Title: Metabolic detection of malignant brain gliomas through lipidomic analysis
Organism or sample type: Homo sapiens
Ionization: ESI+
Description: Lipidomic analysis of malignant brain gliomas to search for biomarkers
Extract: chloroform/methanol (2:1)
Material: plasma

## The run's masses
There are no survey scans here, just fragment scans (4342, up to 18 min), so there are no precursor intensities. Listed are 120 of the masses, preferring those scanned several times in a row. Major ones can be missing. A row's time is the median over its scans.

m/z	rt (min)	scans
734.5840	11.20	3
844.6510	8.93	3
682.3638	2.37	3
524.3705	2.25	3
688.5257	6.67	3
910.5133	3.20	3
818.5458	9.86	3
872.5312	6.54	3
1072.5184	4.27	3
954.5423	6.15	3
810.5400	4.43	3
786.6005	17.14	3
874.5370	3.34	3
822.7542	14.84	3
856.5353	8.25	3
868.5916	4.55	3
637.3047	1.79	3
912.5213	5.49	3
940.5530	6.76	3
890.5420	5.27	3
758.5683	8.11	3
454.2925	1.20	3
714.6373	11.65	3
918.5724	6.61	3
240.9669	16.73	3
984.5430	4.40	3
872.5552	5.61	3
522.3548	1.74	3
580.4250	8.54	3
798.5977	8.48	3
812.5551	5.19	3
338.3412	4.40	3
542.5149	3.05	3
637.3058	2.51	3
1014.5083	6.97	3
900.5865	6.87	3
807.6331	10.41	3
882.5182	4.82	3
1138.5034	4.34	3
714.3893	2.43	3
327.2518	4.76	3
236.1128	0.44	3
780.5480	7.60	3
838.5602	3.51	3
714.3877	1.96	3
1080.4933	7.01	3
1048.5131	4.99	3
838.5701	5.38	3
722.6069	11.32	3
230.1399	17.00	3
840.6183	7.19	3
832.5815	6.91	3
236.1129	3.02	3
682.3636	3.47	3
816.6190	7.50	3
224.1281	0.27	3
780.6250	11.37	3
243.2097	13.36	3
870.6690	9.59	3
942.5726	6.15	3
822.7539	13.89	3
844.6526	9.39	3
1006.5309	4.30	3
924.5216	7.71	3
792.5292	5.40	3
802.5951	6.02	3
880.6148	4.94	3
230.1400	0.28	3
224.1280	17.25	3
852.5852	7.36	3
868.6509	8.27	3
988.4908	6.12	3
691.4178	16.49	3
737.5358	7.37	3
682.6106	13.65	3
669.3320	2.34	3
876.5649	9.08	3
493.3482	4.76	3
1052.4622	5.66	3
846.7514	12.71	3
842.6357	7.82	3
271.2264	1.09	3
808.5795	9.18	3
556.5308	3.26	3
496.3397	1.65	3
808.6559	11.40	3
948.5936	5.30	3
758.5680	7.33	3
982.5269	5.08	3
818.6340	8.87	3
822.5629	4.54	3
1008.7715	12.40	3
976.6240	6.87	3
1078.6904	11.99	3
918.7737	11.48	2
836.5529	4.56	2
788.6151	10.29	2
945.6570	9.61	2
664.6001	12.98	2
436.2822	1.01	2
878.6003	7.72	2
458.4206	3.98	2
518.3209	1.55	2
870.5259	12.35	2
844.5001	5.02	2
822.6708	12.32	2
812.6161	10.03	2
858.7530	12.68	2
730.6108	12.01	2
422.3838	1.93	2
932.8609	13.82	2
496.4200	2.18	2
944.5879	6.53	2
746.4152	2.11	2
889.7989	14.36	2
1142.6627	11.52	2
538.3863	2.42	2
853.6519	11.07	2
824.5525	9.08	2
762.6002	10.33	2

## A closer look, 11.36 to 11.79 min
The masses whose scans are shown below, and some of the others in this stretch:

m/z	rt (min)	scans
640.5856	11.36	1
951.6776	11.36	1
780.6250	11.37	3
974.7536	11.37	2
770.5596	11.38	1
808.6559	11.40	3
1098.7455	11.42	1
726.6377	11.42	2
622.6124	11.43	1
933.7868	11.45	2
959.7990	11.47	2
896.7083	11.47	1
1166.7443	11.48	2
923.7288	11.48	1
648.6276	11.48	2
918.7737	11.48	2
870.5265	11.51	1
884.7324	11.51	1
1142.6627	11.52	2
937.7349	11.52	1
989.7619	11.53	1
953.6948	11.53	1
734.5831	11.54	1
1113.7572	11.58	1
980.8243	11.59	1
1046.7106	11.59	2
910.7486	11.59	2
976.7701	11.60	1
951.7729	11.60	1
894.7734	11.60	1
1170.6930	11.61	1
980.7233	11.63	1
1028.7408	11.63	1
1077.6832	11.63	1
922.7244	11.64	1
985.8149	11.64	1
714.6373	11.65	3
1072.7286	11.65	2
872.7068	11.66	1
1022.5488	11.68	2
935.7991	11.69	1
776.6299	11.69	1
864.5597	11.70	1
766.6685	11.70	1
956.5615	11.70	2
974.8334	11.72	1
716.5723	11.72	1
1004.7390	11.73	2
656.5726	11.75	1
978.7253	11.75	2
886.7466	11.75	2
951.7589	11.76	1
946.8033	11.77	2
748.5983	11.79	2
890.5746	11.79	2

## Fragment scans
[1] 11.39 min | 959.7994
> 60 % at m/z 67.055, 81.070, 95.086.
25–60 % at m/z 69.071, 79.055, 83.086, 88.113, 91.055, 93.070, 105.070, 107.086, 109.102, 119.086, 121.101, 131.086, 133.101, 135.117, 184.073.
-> Fragments with one fitting formula: 131.086 C10H11+, 121.101 C9H13+, 119.086 C9H11+, 109.102 C8H13+, 107.086 C8H11+, 105.070 C8H9+, 95.086 C7H11+, 93.070 C7H9+, 91.055 C7H7+, 88.113 C5H14N+, 83.086 C6H11+, 81.070 C6H9+, 79.055 C6H7+, 69.071 C5H9+, 67.055 C5H7+.

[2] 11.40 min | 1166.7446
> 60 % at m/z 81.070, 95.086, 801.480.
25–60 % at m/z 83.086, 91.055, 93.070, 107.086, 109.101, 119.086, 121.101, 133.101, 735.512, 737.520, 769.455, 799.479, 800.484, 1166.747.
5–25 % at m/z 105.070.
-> Fragments with one fitting formula: 133.101 C10H13+, 121.101 C9H13+, 119.086 C9H11+, 109.101 C8H13+, 107.086 C8H11+, 105.070 C8H9+, 95.086 C7H11+, 93.070 C7H9+, 91.055 C7H7+, 83.086 C6H11+, 81.070 C6H9+.

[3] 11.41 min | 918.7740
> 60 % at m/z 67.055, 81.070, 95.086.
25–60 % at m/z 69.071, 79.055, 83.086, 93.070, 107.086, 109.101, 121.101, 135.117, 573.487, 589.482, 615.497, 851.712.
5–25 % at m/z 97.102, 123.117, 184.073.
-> Ion formula probably C56H104NO8+.
Peaks:
- 67.055 C5H7+
- 69.071 C5H9+
- 79.055 C6H7+
- 81.070 C6H9+
- 83.086 C6H11+
- 93.070 C7H9+
- 95.086 C7H11+
- 97.102 C7H13+
- 107.086 C8H11+
- 109.101 C8H13+
- 121.101 C9H13+
- 123.117 C9H15+
- 135.117 C10H15+
- 573.487 C37H65O4+
- 589.482 C37H65O5+
- 615.497 C39H67O5+
- 851.712 C55H95O6+

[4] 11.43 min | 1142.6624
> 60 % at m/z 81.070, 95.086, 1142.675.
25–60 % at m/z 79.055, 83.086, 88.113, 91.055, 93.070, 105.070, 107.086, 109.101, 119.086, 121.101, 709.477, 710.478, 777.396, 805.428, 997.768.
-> Fragments with one fitting formula: 121.101 C9H13+, 119.086 C9H11+, 109.101 C8H13+, 107.086 C8H11+, 105.070 C8H9+, 95.086 C7H11+, 93.070 C7H9+, 91.055 C7H7+, 88.113 C5H14N+, 83.086 C6H11+, 81.070 C6H9+, 79.055 C6H7+.

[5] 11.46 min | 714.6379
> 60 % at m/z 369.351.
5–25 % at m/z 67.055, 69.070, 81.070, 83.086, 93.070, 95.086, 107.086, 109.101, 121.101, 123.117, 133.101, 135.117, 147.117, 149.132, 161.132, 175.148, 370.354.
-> Ion formula probably C46H84NO4+.
Peaks:
- 67.055 C5H7+
- 69.070 C5H9+
- 81.070 C6H9+
- 83.086 C6H11+
- 93.070 C7H9+
- 95.086 C7H11+
- 107.086 C8H11+
- 109.101 C8H13+
- 121.101 C9H13+
- 123.117 C9H15+
- 133.101 C10H13+
- 135.117 C10H15+
- 147.117 C11H15+
- 149.132 C11H17+
- 161.132 C12H17+
- 175.148 C13H19+
- 369.351 C27H45+

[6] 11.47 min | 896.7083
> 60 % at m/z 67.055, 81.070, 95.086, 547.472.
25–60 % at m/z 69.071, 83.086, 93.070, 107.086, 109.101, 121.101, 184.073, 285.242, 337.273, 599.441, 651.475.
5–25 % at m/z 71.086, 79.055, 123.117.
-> Level 3: PC 44:3 | C52H98NO8P | [M+H]+. Sum composition; the individual chains are not resolved.
Peaks:
- 67.055 C5H7+
- 69.071 C5H9+
- 71.086 C5H11+
- 79.055 C6H7+
- 81.070 C6H9+
- 83.086 C6H11+
- 93.070 C7H9+
- 95.086 C7H11+
- 107.086 C8H11+
- 109.101 C8H13+
- 121.101 C9H13+
- 123.117 C9H15+
- 285.242 C17H33O3+
- 337.273 C21H37O3+
- 547.472 C35H63O4+
- 651.475 C38H68O6P+

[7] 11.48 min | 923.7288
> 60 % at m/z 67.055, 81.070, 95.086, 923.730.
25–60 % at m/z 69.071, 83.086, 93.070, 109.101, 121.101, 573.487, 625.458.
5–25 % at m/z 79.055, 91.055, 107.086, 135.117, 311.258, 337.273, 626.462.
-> Ion formula probably C56H100NaO8+.
Peaks:
- 67.055 C5H7+
- 69.071 C5H9+
- 79.055 C6H7+
- 81.070 C6H9+
- 83.086 C6H11+
- 91.055 C7H7+
- 93.070 C7H9+
- 95.086 C7H11+
- 107.086 C8H11+
- 109.101 C8H13+
- 121.101 C9H13+
- 135.117 C10H15+
- 923.730 precursor

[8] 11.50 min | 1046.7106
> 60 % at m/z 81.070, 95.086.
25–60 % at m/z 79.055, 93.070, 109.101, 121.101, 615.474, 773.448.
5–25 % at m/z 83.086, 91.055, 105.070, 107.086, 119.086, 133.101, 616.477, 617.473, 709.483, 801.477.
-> Fragments with one fitting formula: 121.101 C9H13+, 119.086 C9H11+, 109.101 C8H13+, 107.086 C8H11+, 105.070 C8H9+, 95.086 C7H11+, 93.070 C7H9+, 91.055 C7H7+, 83.086 C6H11+, 81.070 C6H9+, 79.055 C6H7+.

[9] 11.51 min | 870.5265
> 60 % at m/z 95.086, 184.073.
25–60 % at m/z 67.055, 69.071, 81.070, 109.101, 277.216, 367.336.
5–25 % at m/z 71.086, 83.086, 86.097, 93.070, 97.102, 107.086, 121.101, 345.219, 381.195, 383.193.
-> Fragments with one fitting formula: 121.101 C9H13+, 109.101 C8H13+, 107.086 C8H11+, 97.102 C7H13+, 95.086 C7H11+, 93.070 C7H9+, 86.097 C5H12N+, 83.086 C6H11+, 81.070 C6H9+, 71.086 C5H11+, 69.071 C5H9+, 67.055 C5H7+.

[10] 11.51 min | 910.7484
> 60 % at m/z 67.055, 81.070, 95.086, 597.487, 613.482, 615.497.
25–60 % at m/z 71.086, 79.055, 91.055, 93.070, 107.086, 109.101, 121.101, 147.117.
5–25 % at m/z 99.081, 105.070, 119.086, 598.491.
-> Likely formula C57H96O7 ([M+NH4]+, ion C57H100NO7+).
Peaks:
- 67.055 C5H7+
- 71.086 C5H11+
- 79.055 C6H7+
- 81.070 C6H9+
- 91.055 C7H7+
- 93.070 C7H9+
- 95.086 C7H11+
- 99.081 C6H11O+
- 105.070 C8H9+
- 107.086 C8H11+
- 109.101 C8H13+
- 119.086 C9H11+
- 121.101 C9H13+
- 147.117 C11H15+
- 597.487 C39H65O4+
- 613.482 C39H65O5+
- 615.497 C39H67O5+

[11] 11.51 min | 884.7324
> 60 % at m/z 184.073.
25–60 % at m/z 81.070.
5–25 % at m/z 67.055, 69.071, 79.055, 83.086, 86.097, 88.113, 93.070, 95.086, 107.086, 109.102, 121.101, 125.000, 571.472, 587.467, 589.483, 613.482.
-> Fragments with one fitting formula: 121.101 C9H13+, 109.102 C8H13+, 107.086 C8H11+, 95.086 C7H11+, 93.070 C7H9+, 88.113 C5H14N+, 86.097 C5H12N+, 83.086 C6H11+, 81.070 C6H9+, 79.055 C6H7+, 69.071 C5H9+, 67.055 C5H7+.

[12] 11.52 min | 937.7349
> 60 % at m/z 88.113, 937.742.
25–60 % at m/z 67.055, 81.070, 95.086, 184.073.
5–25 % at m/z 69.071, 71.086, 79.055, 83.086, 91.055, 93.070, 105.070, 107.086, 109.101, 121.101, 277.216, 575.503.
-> Fragments with one fitting formula: 109.101 C8H13+, 107.086 C8H11+, 105.070 C8H9+, 95.086 C7H11+, 93.070 C7H9+, 91.055 C7H7+, 88.113 C5H14N+, 83.086 C6H11+, 81.070 C6H9+, 79.055 C6H7+, 71.086 C5H11+, 69.071 C5H9+, 67.055 C5H7+.

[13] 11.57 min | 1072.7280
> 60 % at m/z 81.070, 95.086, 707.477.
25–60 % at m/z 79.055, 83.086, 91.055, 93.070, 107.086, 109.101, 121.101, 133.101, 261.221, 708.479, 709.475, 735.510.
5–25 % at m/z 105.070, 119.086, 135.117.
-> Fragments with one fitting formula: 135.117 C10H15+, 133.101 C10H13+, 121.101 C9H13+, 119.086 C9H11+, 109.101 C8H13+, 107.086 C8H11+, 105.070 C8H9+, 95.086 C7H11+, 93.070 C7H9+, 91.055 C7H7+, 83.086 C6H11+, 81.070 C6H9+, 79.055 C6H7+.

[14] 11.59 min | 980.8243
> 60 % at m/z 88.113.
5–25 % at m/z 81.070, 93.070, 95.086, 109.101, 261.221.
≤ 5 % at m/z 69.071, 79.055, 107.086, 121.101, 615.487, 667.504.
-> Fragments with one fitting formula: 109.101 C8H13+, 95.086 C7H11+, 93.070 C7H9+, 88.113 C5H14N+, 81.070 C6H9+.

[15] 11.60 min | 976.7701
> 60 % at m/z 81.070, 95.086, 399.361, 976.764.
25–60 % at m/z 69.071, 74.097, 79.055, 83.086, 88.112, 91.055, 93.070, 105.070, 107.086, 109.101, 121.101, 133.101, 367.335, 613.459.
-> Fragments with one fitting formula: 121.101 C9H13+, 109.101 C8H13+, 107.086 C8H11+, 105.070 C8H9+, 95.086 C7H11+, 93.070 C7H9+, 91.055 C7H7+, 88.112 C5H14N+, 83.086 C6H11+, 81.070 C6H9+, 79.055 C6H7+, 74.097 C4H12N+, 69.071 C5H9+.

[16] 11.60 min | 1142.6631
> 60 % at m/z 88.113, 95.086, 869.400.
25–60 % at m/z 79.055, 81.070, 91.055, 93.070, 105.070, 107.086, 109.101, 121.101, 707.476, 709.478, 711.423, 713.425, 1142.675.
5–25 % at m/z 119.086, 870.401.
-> Fragments with one fitting formula: 121.101 C9H13+, 119.086 C9H11+, 109.101 C8H13+, 107.086 C8H11+, 105.070 C8H9+, 95.086 C7H11+, 93.070 C7H9+, 91.055 C7H7+, 88.113 C5H14N+, 81.070 C6H9+, 79.055 C6H7+.

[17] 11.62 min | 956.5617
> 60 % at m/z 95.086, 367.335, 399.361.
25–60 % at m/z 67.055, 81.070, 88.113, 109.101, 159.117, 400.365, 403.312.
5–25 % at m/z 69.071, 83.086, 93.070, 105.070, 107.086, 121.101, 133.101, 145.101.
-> Fragments with one fitting formula: 121.101 C9H13+, 109.101 C8H13+, 107.086 C8H11+, 105.070 C8H9+, 95.086 C7H11+, 93.070 C7H9+, 88.113 C5H14N+, 83.086 C6H11+, 81.070 C6H9+, 69.071 C5H9+, 67.055 C5H7+.

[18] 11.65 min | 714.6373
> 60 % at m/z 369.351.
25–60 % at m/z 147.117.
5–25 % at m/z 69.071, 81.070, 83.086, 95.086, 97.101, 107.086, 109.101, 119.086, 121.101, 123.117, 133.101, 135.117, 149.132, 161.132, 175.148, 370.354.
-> Ion formula probably C46H84NO4+.
Peaks:
- 69.071 C5H9+
- 81.070 C6H9+
- 83.086 C6H11+
- 95.086 C7H11+
- 97.101 C7H13+
- 107.086 C8H11+
- 109.101 C8H13+
- 119.086 C9H11+
- 121.101 C9H13+
- 123.117 C9H15+
- 133.101 C10H13+
- 135.117 C10H15+
- 147.117 C11H15+
- 149.132 C11H17+
- 161.132 C12H17+
- 175.148 C13H19+
- 369.351 C27H45+

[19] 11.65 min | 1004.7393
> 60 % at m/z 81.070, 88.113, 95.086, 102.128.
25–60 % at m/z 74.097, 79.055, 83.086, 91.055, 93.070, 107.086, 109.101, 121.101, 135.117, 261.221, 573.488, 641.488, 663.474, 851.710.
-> Fragments with one fitting formula: 135.117 C10H15+, 121.101 C9H13+, 109.101 C8H13+, 107.086 C8H11+, 102.128 C6H16N+, 95.086 C7H11+, 93.070 C7H9+, 91.055 C7H7+, 88.113 C5H14N+, 83.086 C6H11+, 81.070 C6H9+, 79.055 C6H7+, 74.097 C4H12N+.

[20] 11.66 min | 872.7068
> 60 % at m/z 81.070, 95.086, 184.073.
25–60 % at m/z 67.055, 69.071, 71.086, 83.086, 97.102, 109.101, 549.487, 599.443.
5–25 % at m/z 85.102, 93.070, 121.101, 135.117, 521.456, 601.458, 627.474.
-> Likely the lipid PC 42:2 (C50H96NO8P, [M+H]+). The selected precursor is its M+2 isotope peak.

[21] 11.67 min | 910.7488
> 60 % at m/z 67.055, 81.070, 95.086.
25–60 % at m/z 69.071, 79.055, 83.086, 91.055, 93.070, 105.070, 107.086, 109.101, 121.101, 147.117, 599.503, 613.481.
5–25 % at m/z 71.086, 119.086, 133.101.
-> Ion formula probably C57H100NO7+.
Peaks:
- 67.055 C5H7+
- 69.071 C5H9+
- 71.086 C5H11+
- 79.055 C6H7+
- 81.070 C6H9+
- 83.086 C6H11+
- 91.055 C7H7+
- 93.070 C7H9+
- 95.086 C7H11+
- 105.070 C8H9+
- 107.086 C8H11+
- 109.101 C8H13+
- 119.086 C9H11+
- 121.101 C9H13+
- 133.101 C10H13+
- 147.117 C11H15+
- 599.503 C39H67O4+
- 613.481 C39H65O5+

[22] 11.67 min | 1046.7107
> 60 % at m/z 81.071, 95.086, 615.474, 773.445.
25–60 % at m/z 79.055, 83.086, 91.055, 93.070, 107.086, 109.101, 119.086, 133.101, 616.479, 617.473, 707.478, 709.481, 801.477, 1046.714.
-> Fragments with one fitting formula: 119.086 C9H11+, 109.101 C8H13+, 107.086 C8H11+, 95.086 C7H11+, 93.070 C7H9+, 91.055 C7H7+, 83.086 C6H11+, 81.071 C6H9+, 79.055 C6H7+.

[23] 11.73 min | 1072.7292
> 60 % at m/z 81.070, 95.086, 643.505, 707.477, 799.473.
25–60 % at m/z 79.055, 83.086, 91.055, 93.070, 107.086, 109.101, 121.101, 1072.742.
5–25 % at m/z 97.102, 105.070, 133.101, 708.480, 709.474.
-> Fragments with one fitting formula: 121.101 C9H13+, 109.101 C8H13+, 107.086 C8H11+, 105.070 C8H9+, 97.102 C7H13+, 95.086 C7H11+, 93.070 C7H9+, 91.055 C7H7+, 83.086 C6H11+, 81.070 C6H9+, 79.055 C6H7+.

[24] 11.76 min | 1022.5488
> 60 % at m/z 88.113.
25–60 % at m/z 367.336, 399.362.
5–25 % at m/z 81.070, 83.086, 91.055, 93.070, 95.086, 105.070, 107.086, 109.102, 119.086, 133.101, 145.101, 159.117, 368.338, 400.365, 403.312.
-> Fragments with one fitting formula: 133.101 C10H13+, 119.086 C9H11+, 109.102 C8H13+, 107.086 C8H11+, 105.070 C8H9+, 95.086 C7H11+, 93.070 C7H9+, 91.055 C7H7+, 88.113 C5H14N+, 83.086 C6H11+, 81.070 C6H9+.

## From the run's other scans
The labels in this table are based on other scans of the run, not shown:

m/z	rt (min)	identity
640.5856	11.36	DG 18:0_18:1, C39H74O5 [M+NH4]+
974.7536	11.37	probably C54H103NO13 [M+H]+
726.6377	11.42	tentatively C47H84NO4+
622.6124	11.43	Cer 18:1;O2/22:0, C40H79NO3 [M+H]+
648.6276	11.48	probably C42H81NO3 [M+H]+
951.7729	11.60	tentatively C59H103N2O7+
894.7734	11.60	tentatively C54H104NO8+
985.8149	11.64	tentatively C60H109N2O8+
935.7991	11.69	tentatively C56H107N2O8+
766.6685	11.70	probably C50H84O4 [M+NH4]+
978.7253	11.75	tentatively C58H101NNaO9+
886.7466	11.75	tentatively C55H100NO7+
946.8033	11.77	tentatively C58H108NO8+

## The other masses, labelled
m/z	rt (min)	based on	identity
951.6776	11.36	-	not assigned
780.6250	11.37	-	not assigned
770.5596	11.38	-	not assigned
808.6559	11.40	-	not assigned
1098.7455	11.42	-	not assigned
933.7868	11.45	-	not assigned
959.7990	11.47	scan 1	not assigned
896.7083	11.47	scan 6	PC 44:3, C52H98NO8P [M+H]+
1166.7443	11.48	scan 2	not assigned
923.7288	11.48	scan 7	tentatively C56H100NaO8+
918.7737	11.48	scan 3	tentatively C56H104NO8+
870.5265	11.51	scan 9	not assigned
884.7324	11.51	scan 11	not assigned
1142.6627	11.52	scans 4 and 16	not assigned
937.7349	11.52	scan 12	not assigned
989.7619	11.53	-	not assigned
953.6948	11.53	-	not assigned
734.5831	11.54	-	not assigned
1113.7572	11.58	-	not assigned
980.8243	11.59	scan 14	not assigned
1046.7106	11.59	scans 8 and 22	not assigned
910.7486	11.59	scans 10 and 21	probably C57H96O7 [M+NH4]+
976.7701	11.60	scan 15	not assigned
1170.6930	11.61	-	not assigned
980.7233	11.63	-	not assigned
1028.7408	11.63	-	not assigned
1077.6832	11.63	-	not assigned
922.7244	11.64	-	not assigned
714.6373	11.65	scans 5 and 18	tentatively C46H84NO4+
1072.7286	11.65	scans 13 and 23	not assigned
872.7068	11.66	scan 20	perhaps an isotope peak of C50H97NO8P+
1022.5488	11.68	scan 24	not assigned
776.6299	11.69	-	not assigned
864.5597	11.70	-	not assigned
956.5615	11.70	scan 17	not assigned
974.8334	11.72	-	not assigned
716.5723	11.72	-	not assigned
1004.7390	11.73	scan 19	not assigned
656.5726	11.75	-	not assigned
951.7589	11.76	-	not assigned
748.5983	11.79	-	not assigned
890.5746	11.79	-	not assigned